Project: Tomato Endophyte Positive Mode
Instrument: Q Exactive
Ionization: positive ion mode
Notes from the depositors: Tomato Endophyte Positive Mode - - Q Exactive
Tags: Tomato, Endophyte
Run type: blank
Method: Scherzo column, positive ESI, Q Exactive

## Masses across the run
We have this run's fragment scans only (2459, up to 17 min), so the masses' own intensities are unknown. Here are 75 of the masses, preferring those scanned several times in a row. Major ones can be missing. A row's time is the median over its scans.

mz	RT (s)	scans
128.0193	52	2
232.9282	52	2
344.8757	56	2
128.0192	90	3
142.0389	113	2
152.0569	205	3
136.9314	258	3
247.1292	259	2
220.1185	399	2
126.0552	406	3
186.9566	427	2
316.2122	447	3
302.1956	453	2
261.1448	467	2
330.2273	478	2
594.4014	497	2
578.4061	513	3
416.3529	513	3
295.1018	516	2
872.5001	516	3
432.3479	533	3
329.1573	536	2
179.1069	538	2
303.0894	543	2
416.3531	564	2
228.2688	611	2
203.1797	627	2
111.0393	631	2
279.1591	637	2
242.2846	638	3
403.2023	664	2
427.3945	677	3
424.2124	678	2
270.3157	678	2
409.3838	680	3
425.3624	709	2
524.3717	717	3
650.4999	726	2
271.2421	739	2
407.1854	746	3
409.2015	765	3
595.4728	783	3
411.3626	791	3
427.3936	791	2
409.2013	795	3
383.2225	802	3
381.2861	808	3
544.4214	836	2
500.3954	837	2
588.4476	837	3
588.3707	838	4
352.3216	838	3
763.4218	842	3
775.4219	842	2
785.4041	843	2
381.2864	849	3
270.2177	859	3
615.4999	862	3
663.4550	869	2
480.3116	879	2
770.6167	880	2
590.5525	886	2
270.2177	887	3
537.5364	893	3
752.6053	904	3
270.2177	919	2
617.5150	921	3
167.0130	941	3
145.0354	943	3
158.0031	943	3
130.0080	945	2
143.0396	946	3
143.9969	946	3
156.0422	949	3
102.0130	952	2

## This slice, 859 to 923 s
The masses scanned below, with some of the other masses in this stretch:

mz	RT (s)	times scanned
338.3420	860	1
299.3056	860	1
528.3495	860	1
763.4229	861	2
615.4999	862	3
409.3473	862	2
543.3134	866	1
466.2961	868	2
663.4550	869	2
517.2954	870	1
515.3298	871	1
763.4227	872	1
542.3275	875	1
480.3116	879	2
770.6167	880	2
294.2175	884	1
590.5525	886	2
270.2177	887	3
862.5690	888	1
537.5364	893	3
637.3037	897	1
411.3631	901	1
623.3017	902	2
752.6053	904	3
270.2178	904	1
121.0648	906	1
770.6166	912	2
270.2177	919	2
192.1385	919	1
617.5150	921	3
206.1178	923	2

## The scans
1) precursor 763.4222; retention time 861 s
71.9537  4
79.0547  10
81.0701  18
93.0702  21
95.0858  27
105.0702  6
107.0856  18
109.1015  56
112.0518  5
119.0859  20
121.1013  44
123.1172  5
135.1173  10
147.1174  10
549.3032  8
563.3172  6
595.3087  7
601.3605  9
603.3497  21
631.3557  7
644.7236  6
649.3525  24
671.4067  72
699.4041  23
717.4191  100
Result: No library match. No confident formula. Mass differences fit CH2O2 to 717.4191. Low-mass fragments fit 147.1174 C11H15+, 135.1173 C10H15+, 123.1172 C9H15+, 121.1013 C9H13+, 119.0859 C9H11+, 109.1015 C8H13+, 107.0856 C8H11+, 105.0702 C8H9+, 95.0858 C7H11+, 93.0702 C7H9+, 81.0701 C6H9+, 79.0547 C6H7+.

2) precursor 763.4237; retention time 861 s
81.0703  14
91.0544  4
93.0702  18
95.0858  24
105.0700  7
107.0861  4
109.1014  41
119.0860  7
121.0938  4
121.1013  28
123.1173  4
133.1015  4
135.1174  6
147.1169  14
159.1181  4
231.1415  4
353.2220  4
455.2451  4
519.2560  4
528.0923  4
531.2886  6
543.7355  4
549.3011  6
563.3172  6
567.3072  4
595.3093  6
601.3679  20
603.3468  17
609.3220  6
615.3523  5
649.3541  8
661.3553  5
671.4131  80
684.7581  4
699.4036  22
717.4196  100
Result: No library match. No confident formula. Mass differences fit CH2O2 to 717.4196. Low-mass fragments fit 147.1169 C11H15+, 135.1174 C10H15+, 121.1013 C9H13+, 119.0860 C9H11+, 109.1014 C8H13+, 105.0700 C8H9+, 95.0858 C7H11+, 93.0702 C7H9+, 81.0703 C6H9+.

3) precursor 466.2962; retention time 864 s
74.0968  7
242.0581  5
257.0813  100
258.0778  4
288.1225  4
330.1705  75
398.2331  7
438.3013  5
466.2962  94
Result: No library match. Ranked ion formulas (unconfirmed): C29H40NO4+, score 0.82. Assuming C29H40NO4+: assigned ions: 438.3013 C28H40NO3+, 398.2331 C24H32NO4+, 330.1705 C19H24NO4+, 288.1225 C16H18NO4+, 258.0778 C14H12NO4+, 257.0813 C15H13O4+, 74.0968 C4H12N+.

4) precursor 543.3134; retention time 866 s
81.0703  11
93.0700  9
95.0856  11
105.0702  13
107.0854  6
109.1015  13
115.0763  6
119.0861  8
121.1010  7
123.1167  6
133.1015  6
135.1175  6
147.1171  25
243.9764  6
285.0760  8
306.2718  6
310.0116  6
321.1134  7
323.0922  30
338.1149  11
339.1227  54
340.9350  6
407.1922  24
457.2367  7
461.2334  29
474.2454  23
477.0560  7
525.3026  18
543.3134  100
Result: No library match. Ranked ion formulas (unconfirmed): C35H43O5+, score 0.45. Mass differences fit H2O to 525.3026. Low-mass fragments fit 147.1171 C11H15+, 135.1175 C10H15+, 133.1015 C10H13+, 123.1167 C9H15+, 121.1010 C9H13+, 119.0861 C9H11+, 115.0763 C6H11O2+, 109.1015 C8H13+, 107.0854 C8H11+, 105.0702 C8H9+, 95.0856 C7H11+, 93.0700 C7H9+, 81.0703 C6H9+.

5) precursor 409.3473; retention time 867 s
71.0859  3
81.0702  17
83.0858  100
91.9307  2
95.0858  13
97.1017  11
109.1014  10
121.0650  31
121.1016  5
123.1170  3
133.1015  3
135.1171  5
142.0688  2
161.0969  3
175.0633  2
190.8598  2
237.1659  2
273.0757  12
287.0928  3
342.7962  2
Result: [M+H]+ of C29H44O; best candidate, uncertain: CCC(C=CC(C)C1CCC2C3CCC4=CC(=O)C=CC4(C)C3CCC12C)C(C)C. Estimated probability 0.52. Class: Steroids and steroid derivatives.
Candidates for C29H44O [M+H]+, with the chance of each:
- CCC(C=CC(C)C1CCC2C3CCC4=CC(=O)C=CC4(C)C3CCC12C)C(C)C: 0.52
- CCC(C=CC(C)C1CCC2C3CCC4=CC=CC(=O)C4(C)C3CCC12C)C(C)C: 0.07
- CCC(C=CC(C)C1CCC2C3CC(=O)C4=CC=CCC4(C)C3CCC12C)C(C)C: 0.04
- none of these: 0.37
Annotated peaks:
- 81.0702 C6H9+
- 83.0858 C6H11+
- 95.0858 C7H11+
- 97.1017 C7H13+
- 109.1014 C8H13+
- 121.0650 C8H9O+
- 121.1016 C9H13+
- 135.1171 C10H15+

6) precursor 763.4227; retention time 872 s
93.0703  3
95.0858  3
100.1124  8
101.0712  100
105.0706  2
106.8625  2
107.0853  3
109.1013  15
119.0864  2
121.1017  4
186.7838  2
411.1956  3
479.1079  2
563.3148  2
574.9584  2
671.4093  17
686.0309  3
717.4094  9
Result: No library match. No confident formula. Low-mass fragments fit 109.1013 C8H13+, 101.0712 C4H9N2O+, 100.1124 C6H14N+.

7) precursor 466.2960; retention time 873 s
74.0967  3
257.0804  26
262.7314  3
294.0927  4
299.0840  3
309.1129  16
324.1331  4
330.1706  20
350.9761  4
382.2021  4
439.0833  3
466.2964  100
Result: Ion formula probably C29H40NO4+. Estimated probability 0.68.
Annotated peaks:
- 74.0967 C4H12N+
- 257.0804 C15H13O4+
- 309.1129 C19H17O4+
- 330.1706 C19H24NO4+
- 382.2021 C23H28NO4+
- 466.2964 C29H40NO4+ precursor

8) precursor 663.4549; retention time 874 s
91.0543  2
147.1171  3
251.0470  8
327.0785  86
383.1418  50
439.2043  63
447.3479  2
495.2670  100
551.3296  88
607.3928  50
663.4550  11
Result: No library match. Ranked ion formulas (unconfirmed): C42H64O4P+, score 0.60. Top candidate: [M+H]+ of C42H63O4P. Assuming C42H64O4P+: peaks explained: 607.3928 C38H56O4P+, 551.3296 C34H48O4P+, 495.2670 C30H40O4P+, 439.2043 C26H32O4P+, 383.1418 C22H24O4P+, 327.0785 C18H16O4P+, 251.0470 C12H12O4P+. Mass differences fit C4H8 to 607.3928.

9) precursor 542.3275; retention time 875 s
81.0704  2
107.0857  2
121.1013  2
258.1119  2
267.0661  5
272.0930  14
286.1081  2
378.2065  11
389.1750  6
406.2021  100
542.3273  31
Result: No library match. Ranked ion formulas (unconfirmed): C35H44NO4+, score 0.58. Assuming C35H44NO4+: fragment formulas: 406.2021 C25H28NO4+, 389.1750 C25H25O4+, 378.2065 C24H28NO3+, 272.0930 C15H14NO4+, 267.0661 C16H11O4+.

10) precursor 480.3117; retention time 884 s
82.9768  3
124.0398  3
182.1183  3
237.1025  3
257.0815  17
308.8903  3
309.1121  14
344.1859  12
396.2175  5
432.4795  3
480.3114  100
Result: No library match. Ranked ion formulas (unconfirmed): C30H42NO4+, score 0.83. Top candidate: [M+H]+ of C30H41NO4. Assuming C30H42NO4+: fragments: 396.2175 C24H30NO4+, 344.1859 C20H26NO4+, 309.1121 C19H17O4+, 257.0815 C15H13O4+, 182.1183 C10H16NO2+, 124.0398 C6H6NO2+.

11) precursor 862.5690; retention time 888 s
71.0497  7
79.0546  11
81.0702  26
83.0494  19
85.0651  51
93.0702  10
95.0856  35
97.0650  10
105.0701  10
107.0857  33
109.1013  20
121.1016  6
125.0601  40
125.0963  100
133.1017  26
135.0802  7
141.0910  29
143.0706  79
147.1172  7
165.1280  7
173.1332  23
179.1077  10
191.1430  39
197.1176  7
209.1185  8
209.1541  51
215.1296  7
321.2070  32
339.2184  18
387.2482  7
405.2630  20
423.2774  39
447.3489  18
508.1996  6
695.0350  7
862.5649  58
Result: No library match. No confident formula. Low-mass fragments fit 173.1332 C13H17+, 165.1280 C11H17O+, 147.1172 C11H15+, 143.0706 C7H11O3+, 133.1017 C10H13+, 125.0963 C8H13O+, 125.0601 C7H9O2+, 121.1016 C9H13+, 109.1013 C8H13+, 107.0857 C8H11+, 105.0701 C8H9+, 97.0650 C6H9O+, 95.0856 C7H11+, 93.0702 C7H9+, 85.0651 C5H9O+, 83.0494 C5H7O+, 81.0702 C6H9+, 79.0546 C6H7+, 71.0497 C4H7O+.

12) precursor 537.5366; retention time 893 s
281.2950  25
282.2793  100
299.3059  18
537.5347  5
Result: Likely N-[2-(hexadecanoylamino)ethyl]hexadecanamide, CCCCCCCCCCCCCCCC(=O)NCCNC(=O)CCCCCCCCCCCCCCC or a close isomer (C34H68N2O2, [M+H]+). Estimated probability 0.73. Class: Fatty Acyls.
Annotated peaks:
- 281.2950 C18H37N2+
- 282.2793 C18H36NO+
- 299.3059 C18H39N2O+
- 537.5347 C34H69N2O2+ precursor

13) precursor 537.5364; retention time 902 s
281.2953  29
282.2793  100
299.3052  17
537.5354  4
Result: Likely N-[2-(hexadecanoylamino)ethyl]hexadecanamide, CCCCCCCCCCCCCCCC(=O)NCCNC(=O)CCCCCCCCCCCCCCC or a close isomer (C34H68N2O2, [M+H]+). Estimated probability 0.73. Class: Fatty Acyls.
Annotated peaks:
- 281.2953 C18H37N2+
- 282.2793 C18H36NO+
- 299.3052 C18H39N2O+
- 537.5354 C34H69N2O2+ precursor

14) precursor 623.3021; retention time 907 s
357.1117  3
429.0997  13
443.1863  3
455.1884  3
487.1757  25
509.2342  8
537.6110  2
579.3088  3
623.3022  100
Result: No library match. Ranked ion formulas (unconfirmed): C39H43O7+, score 0.24.

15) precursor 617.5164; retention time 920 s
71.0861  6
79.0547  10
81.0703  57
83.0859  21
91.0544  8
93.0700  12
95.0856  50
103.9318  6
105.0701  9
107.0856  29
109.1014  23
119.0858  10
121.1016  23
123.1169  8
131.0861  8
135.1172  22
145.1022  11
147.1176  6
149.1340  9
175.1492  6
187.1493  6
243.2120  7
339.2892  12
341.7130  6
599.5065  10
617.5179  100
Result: Ion formula probably C39H69O5+. Estimated probability 0.70.
Annotated peaks:
- 71.0861 C5H11+
- 79.0547 C6H7+
- 81.0703 C6H9+
- 83.0859 C6H11+
- 91.0544 C7H7+
- 93.0700 C7H9+
- 95.0856 C7H11+
- 105.0701 C8H9+
- 107.0856 C8H11+
- 109.1014 C8H13+
- 119.0858 C9H11+
- 121.1016 C9H13+
- 123.1169 C9H15+
- 131.0861 C10H11+
- 135.1172 C10H15+
- 145.1022 C11H13+
- 147.1176 C11H15+
- 175.1492 C13H19+
- 187.1493 C14H19+
- 243.2120 C18H27+
- 339.2892 C21H39O3+
- 599.5065 C39H67O4+
- 617.5179 C39H69O5+ precursor

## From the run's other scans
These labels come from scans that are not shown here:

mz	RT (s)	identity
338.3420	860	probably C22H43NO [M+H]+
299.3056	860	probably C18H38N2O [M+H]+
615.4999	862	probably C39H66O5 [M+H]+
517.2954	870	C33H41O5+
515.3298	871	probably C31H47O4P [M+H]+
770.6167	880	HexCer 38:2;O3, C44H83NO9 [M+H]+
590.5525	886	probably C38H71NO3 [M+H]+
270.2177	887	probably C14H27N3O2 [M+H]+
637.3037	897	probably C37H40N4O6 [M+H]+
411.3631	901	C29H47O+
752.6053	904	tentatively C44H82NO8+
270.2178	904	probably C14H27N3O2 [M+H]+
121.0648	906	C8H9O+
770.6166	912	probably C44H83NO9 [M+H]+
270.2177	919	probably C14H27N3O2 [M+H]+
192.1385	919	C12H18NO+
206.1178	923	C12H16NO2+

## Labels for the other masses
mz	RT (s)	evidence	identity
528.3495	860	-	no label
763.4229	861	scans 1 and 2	no label
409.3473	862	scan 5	tentatively CCC(C=CC(C)C1CCC2C3CCC4=CC(=O)C=CC4(C)C3CCC12C)C(C)C, C29H44O [M+H]+
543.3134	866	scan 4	no label
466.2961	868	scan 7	tentatively C29H40NO4+
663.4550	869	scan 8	no label
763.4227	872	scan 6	no label
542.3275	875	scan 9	no label
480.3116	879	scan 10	no label
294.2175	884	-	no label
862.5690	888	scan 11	no label
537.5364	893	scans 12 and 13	likely N-[2-(hexadecanoylamino)ethyl]hexadecanamide or an isomer, C34H68N2O2 [M+H]+, usually a lab contaminant
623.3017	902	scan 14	no label
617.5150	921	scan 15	tentatively C39H69O5+